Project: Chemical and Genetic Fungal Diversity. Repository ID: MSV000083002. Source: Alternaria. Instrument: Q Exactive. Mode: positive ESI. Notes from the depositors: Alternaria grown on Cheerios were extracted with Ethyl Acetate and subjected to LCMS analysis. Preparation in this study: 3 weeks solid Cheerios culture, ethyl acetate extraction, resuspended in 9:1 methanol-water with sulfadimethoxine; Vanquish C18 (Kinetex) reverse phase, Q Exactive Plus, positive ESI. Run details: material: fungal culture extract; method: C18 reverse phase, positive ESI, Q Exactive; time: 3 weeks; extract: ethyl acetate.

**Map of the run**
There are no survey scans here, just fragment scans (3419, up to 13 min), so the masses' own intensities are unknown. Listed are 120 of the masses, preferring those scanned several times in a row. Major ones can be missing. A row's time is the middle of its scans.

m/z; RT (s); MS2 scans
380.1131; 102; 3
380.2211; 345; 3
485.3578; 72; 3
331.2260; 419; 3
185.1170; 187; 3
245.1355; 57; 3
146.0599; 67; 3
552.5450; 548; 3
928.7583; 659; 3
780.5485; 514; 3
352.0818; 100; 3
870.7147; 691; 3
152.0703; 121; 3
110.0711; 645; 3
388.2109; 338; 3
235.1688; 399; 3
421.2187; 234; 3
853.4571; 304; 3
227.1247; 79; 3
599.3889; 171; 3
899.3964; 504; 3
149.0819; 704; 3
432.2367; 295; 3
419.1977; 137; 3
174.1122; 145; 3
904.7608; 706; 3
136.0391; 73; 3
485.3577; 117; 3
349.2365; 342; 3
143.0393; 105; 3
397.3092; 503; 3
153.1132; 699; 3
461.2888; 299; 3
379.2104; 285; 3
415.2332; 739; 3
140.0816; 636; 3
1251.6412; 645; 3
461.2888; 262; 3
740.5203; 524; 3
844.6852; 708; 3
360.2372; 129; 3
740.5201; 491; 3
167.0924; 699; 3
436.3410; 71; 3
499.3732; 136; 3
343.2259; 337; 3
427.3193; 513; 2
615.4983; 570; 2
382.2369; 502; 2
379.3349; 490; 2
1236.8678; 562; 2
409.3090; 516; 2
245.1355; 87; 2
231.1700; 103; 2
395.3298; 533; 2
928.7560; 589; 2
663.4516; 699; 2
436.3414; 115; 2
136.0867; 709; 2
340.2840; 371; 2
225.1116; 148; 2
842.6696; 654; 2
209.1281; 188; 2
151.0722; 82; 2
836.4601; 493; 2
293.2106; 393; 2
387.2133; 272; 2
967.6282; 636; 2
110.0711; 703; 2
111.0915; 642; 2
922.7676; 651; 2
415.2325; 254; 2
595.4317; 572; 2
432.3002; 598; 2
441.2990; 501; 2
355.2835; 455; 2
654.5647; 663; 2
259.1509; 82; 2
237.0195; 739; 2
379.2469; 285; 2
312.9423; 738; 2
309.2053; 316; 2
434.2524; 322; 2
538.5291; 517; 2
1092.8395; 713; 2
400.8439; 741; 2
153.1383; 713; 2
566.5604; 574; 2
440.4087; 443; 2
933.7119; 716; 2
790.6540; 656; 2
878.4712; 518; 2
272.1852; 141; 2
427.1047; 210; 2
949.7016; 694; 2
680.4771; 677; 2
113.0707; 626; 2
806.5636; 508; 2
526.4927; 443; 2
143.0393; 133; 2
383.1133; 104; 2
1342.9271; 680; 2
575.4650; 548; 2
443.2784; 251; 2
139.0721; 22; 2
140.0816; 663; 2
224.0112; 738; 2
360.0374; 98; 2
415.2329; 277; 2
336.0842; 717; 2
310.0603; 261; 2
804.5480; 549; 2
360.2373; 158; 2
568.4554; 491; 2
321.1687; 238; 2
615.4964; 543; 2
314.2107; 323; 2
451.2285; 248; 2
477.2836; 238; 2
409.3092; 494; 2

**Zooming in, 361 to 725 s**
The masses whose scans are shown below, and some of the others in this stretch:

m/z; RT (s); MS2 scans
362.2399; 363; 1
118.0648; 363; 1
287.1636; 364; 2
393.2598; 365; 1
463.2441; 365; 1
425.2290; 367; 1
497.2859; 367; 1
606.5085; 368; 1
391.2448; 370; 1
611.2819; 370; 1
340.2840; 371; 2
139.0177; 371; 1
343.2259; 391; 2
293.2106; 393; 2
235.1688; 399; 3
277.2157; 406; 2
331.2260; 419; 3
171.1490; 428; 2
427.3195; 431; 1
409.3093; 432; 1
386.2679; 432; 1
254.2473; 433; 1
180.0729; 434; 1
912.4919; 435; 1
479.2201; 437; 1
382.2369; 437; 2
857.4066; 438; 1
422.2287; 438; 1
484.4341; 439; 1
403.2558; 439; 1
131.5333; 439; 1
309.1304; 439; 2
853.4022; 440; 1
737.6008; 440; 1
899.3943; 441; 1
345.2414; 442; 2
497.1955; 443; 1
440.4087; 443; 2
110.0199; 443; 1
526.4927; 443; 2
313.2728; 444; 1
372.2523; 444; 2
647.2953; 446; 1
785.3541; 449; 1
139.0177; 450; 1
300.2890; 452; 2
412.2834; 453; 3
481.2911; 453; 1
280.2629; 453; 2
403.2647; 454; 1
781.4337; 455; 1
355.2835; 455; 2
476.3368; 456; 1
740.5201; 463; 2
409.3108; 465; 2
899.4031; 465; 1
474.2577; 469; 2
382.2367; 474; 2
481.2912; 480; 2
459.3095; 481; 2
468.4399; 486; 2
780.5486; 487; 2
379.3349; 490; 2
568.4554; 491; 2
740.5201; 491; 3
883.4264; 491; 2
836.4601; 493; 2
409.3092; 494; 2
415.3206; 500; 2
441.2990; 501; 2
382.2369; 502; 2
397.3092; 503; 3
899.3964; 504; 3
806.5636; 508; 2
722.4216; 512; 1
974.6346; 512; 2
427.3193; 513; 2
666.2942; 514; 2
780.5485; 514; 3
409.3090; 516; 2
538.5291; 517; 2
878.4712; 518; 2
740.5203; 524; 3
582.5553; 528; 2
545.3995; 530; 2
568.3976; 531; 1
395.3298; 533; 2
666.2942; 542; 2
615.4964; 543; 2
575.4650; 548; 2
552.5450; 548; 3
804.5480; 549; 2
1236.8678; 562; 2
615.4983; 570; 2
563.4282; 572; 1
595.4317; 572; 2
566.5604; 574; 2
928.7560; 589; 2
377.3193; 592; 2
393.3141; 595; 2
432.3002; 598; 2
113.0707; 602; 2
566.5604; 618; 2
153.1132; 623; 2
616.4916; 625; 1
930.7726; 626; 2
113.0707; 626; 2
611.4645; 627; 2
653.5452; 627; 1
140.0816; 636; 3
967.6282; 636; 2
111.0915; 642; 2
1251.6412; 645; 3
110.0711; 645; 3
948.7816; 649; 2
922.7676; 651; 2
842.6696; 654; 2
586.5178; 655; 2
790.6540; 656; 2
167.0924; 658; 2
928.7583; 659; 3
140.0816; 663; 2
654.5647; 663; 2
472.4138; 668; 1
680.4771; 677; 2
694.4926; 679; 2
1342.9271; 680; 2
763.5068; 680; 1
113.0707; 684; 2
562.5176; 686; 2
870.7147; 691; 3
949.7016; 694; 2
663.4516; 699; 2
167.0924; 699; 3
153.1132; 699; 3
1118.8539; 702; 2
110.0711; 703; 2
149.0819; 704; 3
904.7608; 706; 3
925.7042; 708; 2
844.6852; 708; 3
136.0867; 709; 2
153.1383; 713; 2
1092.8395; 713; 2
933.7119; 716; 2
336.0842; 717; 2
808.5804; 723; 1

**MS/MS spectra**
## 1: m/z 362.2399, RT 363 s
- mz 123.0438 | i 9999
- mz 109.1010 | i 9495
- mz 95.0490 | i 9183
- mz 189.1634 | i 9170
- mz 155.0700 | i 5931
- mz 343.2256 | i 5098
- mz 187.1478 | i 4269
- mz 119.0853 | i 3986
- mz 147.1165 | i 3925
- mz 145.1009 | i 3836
Low-mass fragments fit 155.0700 C8H11O3+, 147.1165 C11H15+, 145.1009 C11H13+, 123.0438 C7H7O2+, 119.0853 C9H11+, 109.1010 C8H13+, 95.0490 C6H7O+. No confident formula. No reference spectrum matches.

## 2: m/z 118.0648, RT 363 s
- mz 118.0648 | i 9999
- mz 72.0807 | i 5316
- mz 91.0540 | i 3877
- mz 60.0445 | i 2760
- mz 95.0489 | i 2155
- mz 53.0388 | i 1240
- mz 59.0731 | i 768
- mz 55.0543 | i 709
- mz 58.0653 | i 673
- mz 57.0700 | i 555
Ion formula probably C8H8N+.

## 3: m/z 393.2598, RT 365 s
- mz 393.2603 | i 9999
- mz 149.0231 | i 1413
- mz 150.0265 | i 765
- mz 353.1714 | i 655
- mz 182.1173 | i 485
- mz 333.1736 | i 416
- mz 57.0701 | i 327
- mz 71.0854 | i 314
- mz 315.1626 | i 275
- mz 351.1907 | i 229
Ion formula probably C21H38NaO5+. A better scan would help confirm this.

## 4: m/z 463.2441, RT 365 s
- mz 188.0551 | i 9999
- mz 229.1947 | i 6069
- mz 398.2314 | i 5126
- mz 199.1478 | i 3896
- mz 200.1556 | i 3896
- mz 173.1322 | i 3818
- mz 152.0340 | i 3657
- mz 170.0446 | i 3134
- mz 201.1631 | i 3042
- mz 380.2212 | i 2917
Ion formula probably C24H35N2O7+.
Peak assignments:
152.0340 C7H6NO3+
170.0446 C7H8NO4+
173.1322 C13H17+
188.0551 C7H10NO5+
199.1478 C15H19+
200.1556 C15H20+•
201.1631 C15H21+
229.1947 C17H25+

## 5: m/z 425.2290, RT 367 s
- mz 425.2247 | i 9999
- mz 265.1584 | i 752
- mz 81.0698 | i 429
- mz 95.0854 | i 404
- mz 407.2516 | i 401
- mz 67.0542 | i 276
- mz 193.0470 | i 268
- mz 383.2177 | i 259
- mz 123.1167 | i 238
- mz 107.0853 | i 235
Losses from the precursor: C2H2O to 383.2177. Low-mass fragments fit 123.1167 C9H15+, 107.0853 C8H11+, 95.0854 C7H11+, 81.0698 C6H9+, 67.0542 C5H7+. Ranked ion formulas (unconfirmed): C24H34NaO5+, score 0.13. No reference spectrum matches.

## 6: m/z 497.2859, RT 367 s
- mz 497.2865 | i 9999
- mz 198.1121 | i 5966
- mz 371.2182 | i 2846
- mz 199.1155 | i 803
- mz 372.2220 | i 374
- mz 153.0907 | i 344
Composition C28H42NaO6+; not identified further. This ion alone may not settle the call.

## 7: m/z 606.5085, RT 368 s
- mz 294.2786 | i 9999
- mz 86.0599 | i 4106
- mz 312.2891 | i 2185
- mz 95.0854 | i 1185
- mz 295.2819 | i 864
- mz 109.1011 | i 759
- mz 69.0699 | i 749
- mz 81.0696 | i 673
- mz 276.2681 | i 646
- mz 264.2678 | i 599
Ranked ion formulas (unconfirmed): C37H68NO5+, score 0.88. Under C37H68NO5+: assigned ions: 312.2891 C19H38NO2+, 294.2786 C19H36NO+, 276.2681 C19H34N+, 264.2678 C18H34N+, 109.1011 C8H13+, 95.0854 C7H11+, 81.0696 C6H9+, 69.0699 C5H9+. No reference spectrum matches.

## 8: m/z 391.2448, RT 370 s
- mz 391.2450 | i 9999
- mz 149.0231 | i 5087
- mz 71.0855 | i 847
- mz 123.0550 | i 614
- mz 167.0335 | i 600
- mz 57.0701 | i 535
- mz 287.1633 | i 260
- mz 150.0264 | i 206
Ion C21H36NaO5+, likely [M+Na]+ of C21H36O5; structure open. A better scan would help confirm this.
Peak assignments:
57.0701 C4H9+
71.0855 C5H11+
149.0231 C8H5O3+
167.0335 C8H7O4+
391.2450 C21H36NaO5+ precursor

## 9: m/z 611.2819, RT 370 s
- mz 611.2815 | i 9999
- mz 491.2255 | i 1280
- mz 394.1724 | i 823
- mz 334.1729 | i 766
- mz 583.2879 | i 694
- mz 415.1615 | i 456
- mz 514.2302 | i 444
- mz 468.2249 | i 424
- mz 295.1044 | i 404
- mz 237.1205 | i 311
Ion formula probably C33H40N4NaO6+.
Peak assignments:
237.1205 C10H18N2NaO3+
295.1044 C15H16N2NaO3+
334.1729 C15H25N3NaO4+
394.1724 C20H25N3NaO4+
468.2249 C27H31N3NaO3+
491.2255 C25H32N4NaO5+
514.2302 C28H33N3NaO5+ (C5H7NO lost)
583.2879 C32H40N4NaO5+ (CO lost)
611.2815 C33H40N4NaO6+ precursor
Structure candidates for C33H40N4O6 [M+Na]+, most likely first:
0.13 CC(C)C1NC(=O)C2CCCN2C(=O)C(Cc2ccccc2)NC(=O)C(Cc2ccccc2)OC(=O)C2CCCN2C1=O (in silico)
0.87 something else

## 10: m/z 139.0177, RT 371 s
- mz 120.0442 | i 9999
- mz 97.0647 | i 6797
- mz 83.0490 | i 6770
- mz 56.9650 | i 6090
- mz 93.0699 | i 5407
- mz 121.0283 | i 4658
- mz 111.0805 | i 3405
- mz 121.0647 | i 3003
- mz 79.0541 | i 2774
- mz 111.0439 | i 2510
Probably not a sample metabolite as such: calcium adduct ion, CaC4H7N2O+. A better scan would help confirm this.

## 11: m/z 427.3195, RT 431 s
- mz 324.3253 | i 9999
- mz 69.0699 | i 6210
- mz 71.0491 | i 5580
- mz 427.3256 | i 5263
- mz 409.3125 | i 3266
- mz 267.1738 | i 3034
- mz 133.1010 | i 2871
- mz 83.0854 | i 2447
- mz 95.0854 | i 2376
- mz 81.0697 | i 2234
Low-mass fragments fit 133.1010 C10H13+, 95.0854 C7H11+, 83.0854 C6H11+, 81.0697 C6H9+, 71.0491 C4H7O+, 69.0699 C5H9+. No confident formula. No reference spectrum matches.

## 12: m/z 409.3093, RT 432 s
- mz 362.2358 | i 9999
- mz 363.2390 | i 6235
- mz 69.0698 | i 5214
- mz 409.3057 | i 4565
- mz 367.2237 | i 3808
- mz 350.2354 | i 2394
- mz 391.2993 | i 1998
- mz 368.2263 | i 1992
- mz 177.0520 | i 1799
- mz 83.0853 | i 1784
Ion formula probably C28H41O2+. Much of the strong signal is not assigned to this ion.

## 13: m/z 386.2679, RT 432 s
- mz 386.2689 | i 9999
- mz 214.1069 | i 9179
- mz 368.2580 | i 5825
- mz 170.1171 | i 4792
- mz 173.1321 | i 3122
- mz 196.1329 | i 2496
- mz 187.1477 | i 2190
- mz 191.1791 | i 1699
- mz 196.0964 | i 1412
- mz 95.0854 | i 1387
Ion C24H36NO3+, likely [M+H]+ of C24H35NO3; structure open.
Peak assignments:
95.0854 C7H11+
170.1171 C9H16NO2+
173.1321 C13H17+
187.1477 C14H19+
191.1791 C14H23+
196.0964 C10H14NO3+
196.1329 C11H18NO2+
368.2580 C24H34NO2+ (H2O lost)
386.2689 C24H36NO3+ precursor

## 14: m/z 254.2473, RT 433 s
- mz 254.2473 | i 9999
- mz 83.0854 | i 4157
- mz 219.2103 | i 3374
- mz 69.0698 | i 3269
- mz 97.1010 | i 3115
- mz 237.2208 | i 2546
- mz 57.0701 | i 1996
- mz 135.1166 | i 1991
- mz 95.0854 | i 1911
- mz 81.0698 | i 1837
Ion C16H32NO+, likely [M+H]+ of C16H31NO; structure open. Class: Fatty Acyls.
Peak assignments:
57.0701 C4H9+
69.0698 C5H9+
81.0698 C6H9+
83.0854 C6H11+
95.0854 C7H11+
97.1010 C7H13+
135.1166 C10H15+
219.2103 C16H27+ (H2O + NH3 lost)
237.2208 C16H29O+ (NH3 lost)
254.2473 C16H32NO+ precursor

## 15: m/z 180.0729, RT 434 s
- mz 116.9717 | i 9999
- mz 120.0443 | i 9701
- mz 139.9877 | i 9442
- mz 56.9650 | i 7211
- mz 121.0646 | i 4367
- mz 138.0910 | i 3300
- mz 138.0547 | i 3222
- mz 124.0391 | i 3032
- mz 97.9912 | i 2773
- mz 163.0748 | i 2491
No confident formula. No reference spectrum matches.

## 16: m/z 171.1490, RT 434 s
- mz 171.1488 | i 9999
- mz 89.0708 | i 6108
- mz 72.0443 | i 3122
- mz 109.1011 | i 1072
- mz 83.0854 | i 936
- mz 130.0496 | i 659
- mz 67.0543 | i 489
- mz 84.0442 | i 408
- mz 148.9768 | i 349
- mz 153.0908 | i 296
[M+H]+ of C9H18N2O; best candidate, uncertain: 3-Cyclohexyl-1,1-dimethylurea, CN(C)C(=O)NC1CCCCC1.
Peak assignments:
67.0543 C5H7+
72.0443 C3H6NO+ (C6H13N lost)
83.0854 C6H11+ (C3H8N2O lost)
84.0442 C4H6NO+ (C5H13N lost)
89.0708 C3H9N2O+ (C6H10 lost)
109.1011 C8H13+ (CH6N2O lost)
171.1488 C9H19N2O+ precursor
Structure candidates for C9H18N2O [M+H]+, most likely first:
0.62 3-Cyclohexyl-1,1-dimethylurea, CN(C)C(=O)NC1CCCCC1
0.38 something else

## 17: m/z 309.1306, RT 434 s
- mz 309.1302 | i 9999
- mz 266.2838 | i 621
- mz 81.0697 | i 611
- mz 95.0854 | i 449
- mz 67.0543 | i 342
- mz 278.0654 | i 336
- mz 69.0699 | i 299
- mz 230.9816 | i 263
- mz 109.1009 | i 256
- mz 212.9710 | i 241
Low-mass fragments fit 109.1009 C8H13+, 95.0854 C7H11+, 81.0697 C6H9+, 69.0699 C5H9+, 67.0543 C5H7+. No confident formula. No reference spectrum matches.

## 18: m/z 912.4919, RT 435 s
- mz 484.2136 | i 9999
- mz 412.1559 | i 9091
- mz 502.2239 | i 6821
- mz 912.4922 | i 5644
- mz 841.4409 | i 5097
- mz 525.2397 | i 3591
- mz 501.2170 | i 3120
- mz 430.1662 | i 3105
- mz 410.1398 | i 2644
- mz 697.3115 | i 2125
No confident formula. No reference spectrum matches.

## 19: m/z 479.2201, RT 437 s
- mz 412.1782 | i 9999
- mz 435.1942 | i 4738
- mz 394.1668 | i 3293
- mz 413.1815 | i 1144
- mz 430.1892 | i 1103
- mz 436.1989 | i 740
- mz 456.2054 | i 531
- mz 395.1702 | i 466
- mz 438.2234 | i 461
Ranked ion formulas (unconfirmed): C24H35N2O6S+, score 0.14. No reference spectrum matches.

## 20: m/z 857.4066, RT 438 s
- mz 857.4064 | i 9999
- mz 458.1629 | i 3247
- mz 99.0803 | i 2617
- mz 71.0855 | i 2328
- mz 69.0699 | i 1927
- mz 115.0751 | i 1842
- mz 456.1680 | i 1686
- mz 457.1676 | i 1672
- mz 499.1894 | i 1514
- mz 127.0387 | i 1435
Low-mass fragments fit 127.0387 C6H7O3+, 115.0751 C6H11O2+, 99.0803 C6H11O+, 71.0855 C5H11+, 69.0699 C5H9+. No confident formula. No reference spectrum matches.

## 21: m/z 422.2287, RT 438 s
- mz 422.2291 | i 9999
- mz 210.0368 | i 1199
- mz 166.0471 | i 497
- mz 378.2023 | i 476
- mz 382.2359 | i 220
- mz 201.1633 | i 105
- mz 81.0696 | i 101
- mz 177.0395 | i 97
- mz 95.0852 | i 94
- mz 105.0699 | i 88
Ion formula probably C24H33NNaO4+.

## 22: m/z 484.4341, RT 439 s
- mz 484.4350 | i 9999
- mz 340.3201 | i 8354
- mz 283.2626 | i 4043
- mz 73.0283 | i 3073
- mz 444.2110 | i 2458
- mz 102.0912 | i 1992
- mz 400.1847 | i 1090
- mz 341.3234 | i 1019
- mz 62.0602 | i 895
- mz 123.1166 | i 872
Ion formula probably C29H58NO4+.
Peak assignments:
62.0602 C2H8NO+
73.0283 C3H5O2+
102.0912 C5H12NO+
123.1166 C9H15+
283.2626 C18H35O2+
340.3201 C21H42NO2+
484.4350 C29H58NO4+ precursor

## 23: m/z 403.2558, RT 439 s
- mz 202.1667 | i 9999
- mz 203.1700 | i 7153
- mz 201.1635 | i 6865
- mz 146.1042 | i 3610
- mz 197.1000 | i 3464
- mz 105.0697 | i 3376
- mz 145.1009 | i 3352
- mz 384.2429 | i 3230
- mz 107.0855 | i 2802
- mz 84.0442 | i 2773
Low-mass fragments fit 145.1009 C11H13+, 107.0855 C8H11+, 105.0697 C8H9+, 84.0442 C4H6NO+. No confident formula. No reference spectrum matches.

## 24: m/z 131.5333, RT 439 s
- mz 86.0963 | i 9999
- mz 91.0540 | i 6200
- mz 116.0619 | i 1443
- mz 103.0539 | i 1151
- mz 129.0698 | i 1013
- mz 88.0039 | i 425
No confident formula. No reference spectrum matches.

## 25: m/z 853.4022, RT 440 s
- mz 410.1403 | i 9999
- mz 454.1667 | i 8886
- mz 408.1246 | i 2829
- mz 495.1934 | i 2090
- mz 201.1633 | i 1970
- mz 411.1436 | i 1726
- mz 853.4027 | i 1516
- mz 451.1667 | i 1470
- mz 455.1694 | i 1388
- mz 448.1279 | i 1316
No confident formula. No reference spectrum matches.

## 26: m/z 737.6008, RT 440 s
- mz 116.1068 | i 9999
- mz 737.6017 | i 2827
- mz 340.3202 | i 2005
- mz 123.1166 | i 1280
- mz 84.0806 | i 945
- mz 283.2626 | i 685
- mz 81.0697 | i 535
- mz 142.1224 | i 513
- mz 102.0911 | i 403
Low-mass fragments fit 142.1224 C8H16NO+, 123.1166 C9H15+, 116.1068 C6H14NO+, 84.0806 C5H10N+, 81.0697 C6H9+. Ranked ion formulas (unconfirmed): C43H81N2O7+, score 0.25. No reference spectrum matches.

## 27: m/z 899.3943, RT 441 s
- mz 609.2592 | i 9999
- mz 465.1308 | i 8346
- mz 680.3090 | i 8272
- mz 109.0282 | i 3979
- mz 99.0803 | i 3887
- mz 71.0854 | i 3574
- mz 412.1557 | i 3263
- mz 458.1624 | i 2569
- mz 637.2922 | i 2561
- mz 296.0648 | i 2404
Low-mass fragments fit 109.0282 C6H5O2+, 99.0803 C6H11O+, 71.0854 C5H11+. No confident formula. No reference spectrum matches.

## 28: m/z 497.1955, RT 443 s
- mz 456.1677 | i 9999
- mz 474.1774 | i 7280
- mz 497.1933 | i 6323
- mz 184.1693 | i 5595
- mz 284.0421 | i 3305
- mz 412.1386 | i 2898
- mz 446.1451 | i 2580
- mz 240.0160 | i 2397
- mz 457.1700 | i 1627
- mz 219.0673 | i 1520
No confident formula. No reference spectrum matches.

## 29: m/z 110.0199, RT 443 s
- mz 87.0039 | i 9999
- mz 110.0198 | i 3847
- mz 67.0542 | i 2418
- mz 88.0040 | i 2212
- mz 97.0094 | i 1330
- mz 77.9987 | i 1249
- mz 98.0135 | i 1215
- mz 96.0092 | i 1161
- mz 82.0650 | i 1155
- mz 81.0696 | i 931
Reads as inorganic or metal-containing ion. A better scan would help confirm this.

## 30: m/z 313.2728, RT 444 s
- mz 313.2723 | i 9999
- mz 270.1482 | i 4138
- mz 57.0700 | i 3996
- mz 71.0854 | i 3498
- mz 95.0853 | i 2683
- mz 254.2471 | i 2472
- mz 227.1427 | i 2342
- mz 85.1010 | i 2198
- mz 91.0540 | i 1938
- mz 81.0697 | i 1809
Composition C19H37O3+; not identified further.
Peak assignments:
57.0700 C4H9+
71.0854 C5H11+
81.0697 C6H9+
85.1010 C6H13+
91.0540 C7H7+
95.0853 C7H11+
313.2723 C19H37O3+ precursor

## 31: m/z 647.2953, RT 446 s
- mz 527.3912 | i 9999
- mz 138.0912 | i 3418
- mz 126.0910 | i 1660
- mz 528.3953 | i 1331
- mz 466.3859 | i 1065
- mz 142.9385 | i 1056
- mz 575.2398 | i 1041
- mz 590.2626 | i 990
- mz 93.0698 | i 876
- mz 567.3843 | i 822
Composition C39H44NaO7+; not identified further. This ion alone may not settle the call.

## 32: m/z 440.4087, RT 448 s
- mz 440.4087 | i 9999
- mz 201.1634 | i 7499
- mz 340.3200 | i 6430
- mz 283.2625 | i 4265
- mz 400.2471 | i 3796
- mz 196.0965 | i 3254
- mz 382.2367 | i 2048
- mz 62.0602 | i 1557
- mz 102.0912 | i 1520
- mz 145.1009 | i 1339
Ion formula probably C27H54NO3+.
Peak assignments:
62.0602 C2H8NO+
102.0912 C5H12NO+
145.1009 C11H13+
201.1634 C15H21+
283.2625 C18H35O2+
340.3200 C21H42NO2+
440.4087 C27H54NO3+ precursor
Structure candidates for C27H53NO3 [M+H]+, most likely first:
0.14 CCCCCCCCCCCCCCCC(=O)OCCN1C(C)(C)CC(O)CC1(C)C (in silico)
0.86 something else

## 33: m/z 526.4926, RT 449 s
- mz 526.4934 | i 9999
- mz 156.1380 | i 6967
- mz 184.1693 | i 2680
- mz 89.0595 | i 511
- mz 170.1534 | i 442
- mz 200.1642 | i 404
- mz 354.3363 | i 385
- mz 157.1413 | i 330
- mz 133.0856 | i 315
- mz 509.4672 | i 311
Ion formula probably C31H64N3O3+. A better scan would help confirm this.
Peak assignments:
156.1380 C9H18NO+
170.1534 C10H20NO+
184.1693 C11H22NO+
200.1642 C11H22NO2+
354.3363 C22H44NO2+
509.4672 C31H61N2O3+ (NH3 lost)
526.4934 C31H64N3O3+ precursor

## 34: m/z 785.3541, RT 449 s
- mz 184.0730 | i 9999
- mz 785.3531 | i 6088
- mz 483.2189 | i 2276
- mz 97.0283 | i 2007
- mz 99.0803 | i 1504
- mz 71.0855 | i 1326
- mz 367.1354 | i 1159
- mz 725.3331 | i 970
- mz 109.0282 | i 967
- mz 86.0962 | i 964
Low-mass fragments fit 109.0282 C6H5O2+, 99.0803 C6H11O+, 97.0283 C5H5O2+, 86.0962 C5H12N+, 71.0855 C5H11+. No confident formula. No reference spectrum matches.

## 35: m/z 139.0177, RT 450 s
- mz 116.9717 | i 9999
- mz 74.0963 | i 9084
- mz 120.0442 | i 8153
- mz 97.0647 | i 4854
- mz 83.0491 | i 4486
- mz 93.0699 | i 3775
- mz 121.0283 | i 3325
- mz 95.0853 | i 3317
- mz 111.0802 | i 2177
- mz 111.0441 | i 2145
No confident formula. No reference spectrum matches.

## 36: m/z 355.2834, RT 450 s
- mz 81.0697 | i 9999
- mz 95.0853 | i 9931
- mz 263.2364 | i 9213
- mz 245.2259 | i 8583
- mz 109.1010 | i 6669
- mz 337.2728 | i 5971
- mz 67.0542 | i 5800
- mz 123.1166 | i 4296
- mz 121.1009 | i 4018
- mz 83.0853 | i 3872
Ion C21H39O4+, likely [M+H]+ of C21H38O4; structure open.
Peak assignments:
67.0542 C5H7+
81.0697 C6H9+
83.0853 C6H11+
95.0853 C7H11+
109.1010 C8H13+
121.1009 C9H13+
123.1166 C9H15+
245.2259 C18H29+
263.2364 C18H31O+ (C3H8O3 lost)
337.2728 C21H37O3+ (H2O lost)

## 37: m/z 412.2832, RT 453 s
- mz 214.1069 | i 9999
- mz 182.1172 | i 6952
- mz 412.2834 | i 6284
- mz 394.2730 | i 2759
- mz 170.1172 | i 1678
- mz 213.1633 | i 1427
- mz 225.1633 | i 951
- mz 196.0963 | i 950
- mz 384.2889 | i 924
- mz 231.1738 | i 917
Composition C26H38NO3+; not identified further. Class: Prenol lipids.
Peak assignments:
170.1172 C9H16NO2+
182.1172 C10H16NO2+
196.0963 C10H14NO3+
213.1633 C16H21+
225.1633 C17H21+
231.1738 C16H23O+
384.2889 C25H38NO2+ (CO lost)
394.2730 C26H36NO2+ (H2O lost)
412.2834 C26H38NO3+ precursor

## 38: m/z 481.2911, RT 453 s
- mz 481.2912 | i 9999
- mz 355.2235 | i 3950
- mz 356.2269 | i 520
Ion C28H42NaO5+, likely [M+Na]+ of C28H42O5; structure open. Class: Prenol lipids.
Peak assignments:
355.2235 C21H32NaO3+
481.2912 C28H42NaO5+ precursor

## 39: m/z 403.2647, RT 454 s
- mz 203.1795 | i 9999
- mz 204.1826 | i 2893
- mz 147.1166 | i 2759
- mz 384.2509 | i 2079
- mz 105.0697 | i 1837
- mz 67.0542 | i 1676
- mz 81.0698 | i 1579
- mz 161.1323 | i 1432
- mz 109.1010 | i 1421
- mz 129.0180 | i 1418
Low-mass fragments fit 161.1323 C12H17+, 147.1166 C11H15+, 129.0180 C5H5O4+, 109.1010 C8H13+, 105.0697 C8H9+, 81.0698 C6H9+, 67.0542 C5H7+. No confident formula. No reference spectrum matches.

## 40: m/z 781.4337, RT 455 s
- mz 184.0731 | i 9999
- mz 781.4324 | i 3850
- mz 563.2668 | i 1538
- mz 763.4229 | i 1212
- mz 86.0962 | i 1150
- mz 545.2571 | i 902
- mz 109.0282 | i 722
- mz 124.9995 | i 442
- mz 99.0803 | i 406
Losses from the precursor: H2O to 763.4229. Low-mass fragments fit 109.0282 C6H5O2+, 86.0962 C5H12N+. No confident formula. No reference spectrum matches.

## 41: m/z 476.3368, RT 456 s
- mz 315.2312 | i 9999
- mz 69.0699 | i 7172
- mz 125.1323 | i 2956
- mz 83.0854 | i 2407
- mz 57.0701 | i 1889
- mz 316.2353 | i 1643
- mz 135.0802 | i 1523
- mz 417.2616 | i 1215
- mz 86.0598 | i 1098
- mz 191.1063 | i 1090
Elutes with scan 38, and together they fit one molecule, C28H42O5, as [M+Na]+ there and [M+NH4]+ here. [M+NH4]+ of C28H42O5; a weak lead is Chaxine B, CC(C)C(C)C=CC(C)C1CCC2C(=CC(=O)OC3(C)CCC(O)CC3=O)C(=O)CCC21C or something close to it.
Peak assignments:
57.0701 C4H9+
69.0699 C5H9+
83.0854 C6H11+
125.1323 C9H17+
135.0802 C9H11O+
191.1063 C12H15O2+
315.2312 C21H31O2+
417.2616 C25H37O5+ (C3H9N lost)
Structure candidates for C28H42O5 [M+NH4]+, most likely first:
0.33 Chaxine B, CC(C)C(C)C=CC(C)C1CCC2C(=CC(=O)OC3(C)CCC(O)CC3=O)C(=O)CCC21C
0.14 CC(C)C(C)C=CC(C)C1CCC2C(=CC(=O)OC3CCC(C)(O)C(=O)C3)C(=O)CCC21C
0.53 something else

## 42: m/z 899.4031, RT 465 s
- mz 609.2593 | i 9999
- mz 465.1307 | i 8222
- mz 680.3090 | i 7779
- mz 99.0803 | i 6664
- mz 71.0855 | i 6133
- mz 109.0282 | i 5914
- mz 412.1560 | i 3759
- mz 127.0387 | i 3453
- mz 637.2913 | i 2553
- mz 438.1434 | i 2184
Ion formula probably C42H68KO18+. This ion alone may not settle the call.
Peak assignments:
71.0855 C5H11+
99.0803 C6H11O+
109.0282 C6H5O2+
127.0387 C6H7O3+
438.1434 C23H27KO6+•
465.1307 C24H26KO7+
609.2593 C23H45O18+
637.2913 C25H49O18+

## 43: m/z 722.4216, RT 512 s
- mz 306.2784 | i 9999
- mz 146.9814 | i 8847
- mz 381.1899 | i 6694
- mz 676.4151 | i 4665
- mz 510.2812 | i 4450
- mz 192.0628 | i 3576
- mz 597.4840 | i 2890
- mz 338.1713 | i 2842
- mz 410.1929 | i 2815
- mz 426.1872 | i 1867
Losses from the precursor: CH2O2 to 676.4151. No confident formula. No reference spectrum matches.

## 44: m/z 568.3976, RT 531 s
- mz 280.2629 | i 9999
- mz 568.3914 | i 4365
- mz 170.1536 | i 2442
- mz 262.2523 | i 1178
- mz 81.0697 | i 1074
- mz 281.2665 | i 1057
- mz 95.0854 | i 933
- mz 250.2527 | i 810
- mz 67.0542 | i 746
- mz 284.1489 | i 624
Ion formula probably C35H54NO5+.
Peak assignments:
67.0542 C5H7+
81.0697 C6H9+
95.0854 C7H11+
170.1536 C10H20NO+
250.2527 C17H32N+
262.2523 C18H32N+
280.2629 C18H34NO+
284.1489 C14H22NO5+

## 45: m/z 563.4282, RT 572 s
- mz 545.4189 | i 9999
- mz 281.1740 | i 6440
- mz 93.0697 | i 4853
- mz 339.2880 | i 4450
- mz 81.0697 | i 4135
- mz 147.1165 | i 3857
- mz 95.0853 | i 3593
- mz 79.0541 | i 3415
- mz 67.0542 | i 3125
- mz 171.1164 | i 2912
Ion formula probably C34H59O6+.
Peak assignments:
67.0542 C5H7+
79.0541 C6H7+
81.0697 C6H9+
93.0697 C7H9+
95.0853 C7H11+
147.1165 C11H15+
171.1164 C13H15+
281.1740 C16H25O4+
339.2880 C21H39O3+
545.4189 C34H57O5+ (H2O lost)

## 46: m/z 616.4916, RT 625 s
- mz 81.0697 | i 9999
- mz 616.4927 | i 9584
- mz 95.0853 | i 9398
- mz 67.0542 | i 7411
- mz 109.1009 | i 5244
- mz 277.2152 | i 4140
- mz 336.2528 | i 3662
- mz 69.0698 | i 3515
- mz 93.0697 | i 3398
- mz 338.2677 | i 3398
Ion formula probably C38H66NO5+.
Peak assignments:
67.0542 C5H7+
69.0698 C5H9+
81.0697 C6H9+
93.0697 C7H9+
95.0853 C7H11+
109.1009 C8H13+
277.2152 C18H29O2+
336.2528 C20H34NO3+
338.2677 C20H36NO3+
616.4927 C38H66NO5+ precursor

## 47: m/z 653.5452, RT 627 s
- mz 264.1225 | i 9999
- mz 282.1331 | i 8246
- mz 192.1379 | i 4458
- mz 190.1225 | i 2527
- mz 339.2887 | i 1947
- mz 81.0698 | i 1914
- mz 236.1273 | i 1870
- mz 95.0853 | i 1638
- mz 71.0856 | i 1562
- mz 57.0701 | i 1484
Ion formula probably C38H73N2O6+. The call may need more than this one scan.
Peak assignments:
57.0701 C4H9+
71.0856 C5H11+
81.0698 C6H9+
95.0853 C7H11+
190.1225 C12H16NO+
192.1379 C12H18NO+
236.1273 C13H18NO3+
264.1225 C14H18NO4+
282.1331 C14H20NO5+
339.2887 C21H39O3+

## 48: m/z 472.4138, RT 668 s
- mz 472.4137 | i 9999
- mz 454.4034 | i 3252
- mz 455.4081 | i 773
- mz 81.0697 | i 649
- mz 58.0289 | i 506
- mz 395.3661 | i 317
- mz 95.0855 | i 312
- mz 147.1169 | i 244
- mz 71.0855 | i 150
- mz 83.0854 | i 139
Ion formula probably C31H54NO2+.
Peak assignments:
58.0289 C2H4NO+
71.0855 C5H11+
81.0697 C6H9+
83.0854 C6H11+
95.0855 C7H11+
147.1169 C11H15+
395.3661 C29H47+ (C2H7NO2 lost)
454.4034 C31H52NO+ (H2O lost)
472.4137 C31H54NO2+ precursor

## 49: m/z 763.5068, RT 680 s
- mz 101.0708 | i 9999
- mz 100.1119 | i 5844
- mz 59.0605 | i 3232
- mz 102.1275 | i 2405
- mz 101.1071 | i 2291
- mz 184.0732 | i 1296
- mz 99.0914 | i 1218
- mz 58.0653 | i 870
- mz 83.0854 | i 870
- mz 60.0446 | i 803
Ion formula probably C41H74NNaO8P+. The selected precursor is its M+1 isotope peak.

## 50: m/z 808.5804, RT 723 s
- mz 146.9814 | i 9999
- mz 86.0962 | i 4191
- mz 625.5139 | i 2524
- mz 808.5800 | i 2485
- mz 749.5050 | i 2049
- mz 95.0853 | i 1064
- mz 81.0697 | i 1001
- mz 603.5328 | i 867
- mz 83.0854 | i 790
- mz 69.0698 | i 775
Composition C44H84NNaO8P+; not identified further. Class: Glycerophospholipids.
Peak assignments:
69.0698 C5H9+
81.0697 C6H9+
83.0854 C6H11+
86.0962 C5H12N+
95.0853 C7H11+
146.9814 C2H5NaO4P+
808.5800 C44H84NNaO8P+ precursor

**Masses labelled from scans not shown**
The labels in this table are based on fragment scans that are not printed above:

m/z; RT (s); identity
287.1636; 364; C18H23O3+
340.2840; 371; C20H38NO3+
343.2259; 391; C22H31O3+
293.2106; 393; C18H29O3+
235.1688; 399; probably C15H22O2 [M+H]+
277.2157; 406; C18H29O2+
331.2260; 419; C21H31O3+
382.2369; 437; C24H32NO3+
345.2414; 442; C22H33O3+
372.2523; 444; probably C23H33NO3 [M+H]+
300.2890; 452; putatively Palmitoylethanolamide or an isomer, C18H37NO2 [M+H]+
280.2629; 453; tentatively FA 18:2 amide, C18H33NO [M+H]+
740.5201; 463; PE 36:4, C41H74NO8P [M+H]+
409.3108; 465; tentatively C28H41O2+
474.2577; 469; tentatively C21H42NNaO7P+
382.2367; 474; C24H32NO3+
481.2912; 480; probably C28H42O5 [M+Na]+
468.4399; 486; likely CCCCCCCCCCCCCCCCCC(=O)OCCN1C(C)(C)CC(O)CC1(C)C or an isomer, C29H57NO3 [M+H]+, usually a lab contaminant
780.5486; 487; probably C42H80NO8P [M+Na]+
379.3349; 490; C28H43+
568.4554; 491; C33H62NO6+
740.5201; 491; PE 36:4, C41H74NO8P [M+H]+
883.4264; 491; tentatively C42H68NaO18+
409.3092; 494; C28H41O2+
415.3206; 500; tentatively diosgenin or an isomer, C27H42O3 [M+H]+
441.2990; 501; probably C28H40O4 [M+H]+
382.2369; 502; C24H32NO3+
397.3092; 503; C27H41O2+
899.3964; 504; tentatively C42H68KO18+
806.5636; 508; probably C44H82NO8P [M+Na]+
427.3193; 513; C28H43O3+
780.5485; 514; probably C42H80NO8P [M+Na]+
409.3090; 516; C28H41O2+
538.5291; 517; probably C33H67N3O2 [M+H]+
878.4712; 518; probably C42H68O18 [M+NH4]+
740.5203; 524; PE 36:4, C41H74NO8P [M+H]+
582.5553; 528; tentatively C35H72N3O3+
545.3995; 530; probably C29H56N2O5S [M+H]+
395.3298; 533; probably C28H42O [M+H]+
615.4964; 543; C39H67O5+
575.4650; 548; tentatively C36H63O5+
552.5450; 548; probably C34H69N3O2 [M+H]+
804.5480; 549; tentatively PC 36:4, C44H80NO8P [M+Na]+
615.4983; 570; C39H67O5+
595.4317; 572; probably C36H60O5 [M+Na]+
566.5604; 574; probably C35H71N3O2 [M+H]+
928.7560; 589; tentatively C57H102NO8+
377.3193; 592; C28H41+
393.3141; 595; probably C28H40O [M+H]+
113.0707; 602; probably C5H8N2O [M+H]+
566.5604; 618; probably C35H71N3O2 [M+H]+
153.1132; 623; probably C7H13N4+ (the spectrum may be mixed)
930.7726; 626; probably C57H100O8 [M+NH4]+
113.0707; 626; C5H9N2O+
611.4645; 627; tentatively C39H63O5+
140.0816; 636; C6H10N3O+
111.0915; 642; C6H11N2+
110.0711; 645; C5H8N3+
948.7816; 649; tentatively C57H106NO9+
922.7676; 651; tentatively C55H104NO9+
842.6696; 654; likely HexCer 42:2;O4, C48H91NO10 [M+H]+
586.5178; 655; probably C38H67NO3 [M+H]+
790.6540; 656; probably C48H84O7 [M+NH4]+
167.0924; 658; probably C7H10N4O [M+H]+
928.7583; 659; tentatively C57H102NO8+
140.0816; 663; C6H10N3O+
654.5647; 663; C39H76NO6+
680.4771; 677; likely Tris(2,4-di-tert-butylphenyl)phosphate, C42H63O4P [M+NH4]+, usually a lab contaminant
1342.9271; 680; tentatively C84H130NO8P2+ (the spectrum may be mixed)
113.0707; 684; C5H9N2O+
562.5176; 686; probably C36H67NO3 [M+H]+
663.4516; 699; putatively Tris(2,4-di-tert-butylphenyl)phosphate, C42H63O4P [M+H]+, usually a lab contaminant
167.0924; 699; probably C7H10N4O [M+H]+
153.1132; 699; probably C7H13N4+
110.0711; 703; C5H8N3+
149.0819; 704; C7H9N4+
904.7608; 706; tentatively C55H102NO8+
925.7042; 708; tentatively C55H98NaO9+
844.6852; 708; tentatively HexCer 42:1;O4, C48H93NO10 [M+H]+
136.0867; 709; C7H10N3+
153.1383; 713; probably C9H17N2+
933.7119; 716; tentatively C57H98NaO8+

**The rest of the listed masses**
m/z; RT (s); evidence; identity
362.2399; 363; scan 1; unknown
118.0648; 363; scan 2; tentatively C8H8N+
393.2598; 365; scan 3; tentatively C21H38NaO5+
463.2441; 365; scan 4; tentatively C24H35N2O7+
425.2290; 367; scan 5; unknown
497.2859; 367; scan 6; probably C28H42NaO6+
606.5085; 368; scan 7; unknown
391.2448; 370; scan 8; probably C21H36O5 [M+Na]+
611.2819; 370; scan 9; tentatively C33H40N4NaO6+
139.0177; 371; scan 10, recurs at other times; probably a calcium adduct ion (perhaps background, or a peak's tail)
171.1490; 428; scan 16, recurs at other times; tentatively 3-Cyclohexyl-1,1-dimethylurea, C9H18N2O [M+H]+ (perhaps background, or a peak's tail)
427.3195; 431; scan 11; unknown
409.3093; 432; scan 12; tentatively C28H41O2+ (the spectrum may be mixed)
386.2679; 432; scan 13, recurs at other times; probably C24H35NO3 [M+H]+ (perhaps background, or a peak's tail)
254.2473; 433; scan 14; probably C16H31NO [M+H]+
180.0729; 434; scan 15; unknown
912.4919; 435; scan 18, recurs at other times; unknown (perhaps background, or a peak's tail)
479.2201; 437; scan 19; unknown
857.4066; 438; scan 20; unknown
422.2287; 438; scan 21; tentatively C24H33NNaO4+
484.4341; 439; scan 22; tentatively C29H58NO4+
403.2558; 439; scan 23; unknown
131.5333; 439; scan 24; unknown
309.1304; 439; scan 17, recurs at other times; unknown (perhaps background, or a peak's tail)
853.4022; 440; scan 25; unknown
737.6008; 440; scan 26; unknown
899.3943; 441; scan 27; unknown
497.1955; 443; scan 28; unknown
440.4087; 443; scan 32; tentatively C27H54NO3+
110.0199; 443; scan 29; probably an inorganic or metal-containing ion
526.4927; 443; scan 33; tentatively C31H64N3O3+
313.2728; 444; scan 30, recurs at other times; C19H37O3+ (perhaps background, or a peak's tail)
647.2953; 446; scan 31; probably C39H44NaO7+
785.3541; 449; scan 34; unknown
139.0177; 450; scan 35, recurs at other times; unknown (perhaps background, or a peak's tail)
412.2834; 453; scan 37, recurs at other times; C26H38NO3+ (perhaps background, or a peak's tail)
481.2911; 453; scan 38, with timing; probably [M+Na]+ of the molecule that gives 476.3368 (tentatively Chaxine B or an isomer)
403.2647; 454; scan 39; unknown
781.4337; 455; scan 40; unknown
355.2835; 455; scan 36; probably C21H38O4 [M+H]+
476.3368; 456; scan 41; tentatively Chaxine B or an isomer, C28H42O5 [M+NH4]+
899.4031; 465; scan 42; tentatively C42H68KO18+
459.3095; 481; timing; probably [M+H]+ of the molecule that gives 481.2912 (C28H42O5)
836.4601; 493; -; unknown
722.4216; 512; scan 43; unknown
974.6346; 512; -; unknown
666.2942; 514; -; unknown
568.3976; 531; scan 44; tentatively C35H54NO5+
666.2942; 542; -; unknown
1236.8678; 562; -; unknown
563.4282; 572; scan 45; tentatively C34H59O6+
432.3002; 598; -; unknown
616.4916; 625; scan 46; tentatively C38H66NO5+
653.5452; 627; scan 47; tentatively C38H73N2O6+
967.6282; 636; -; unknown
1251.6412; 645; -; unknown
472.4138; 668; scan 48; tentatively C31H54NO2+
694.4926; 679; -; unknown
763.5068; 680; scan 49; perhaps an isotope peak of C41H74NNaO8P+
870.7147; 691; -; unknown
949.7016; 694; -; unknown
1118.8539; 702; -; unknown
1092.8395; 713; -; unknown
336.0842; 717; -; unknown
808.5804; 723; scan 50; C44H84NNaO8P+

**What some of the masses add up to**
- At 456 s, 2 masses probably come from one molecule, tentatively Chaxine B or an isomer (C28H42O5): 476.3368 [M+NH4]+ and 481.2911 [M+Na]+.
- At 480 s, 2 masses probably come from one molecule, C28H42O5: 481.2912 [M+Na]+ and 459.3095 [M+H]+.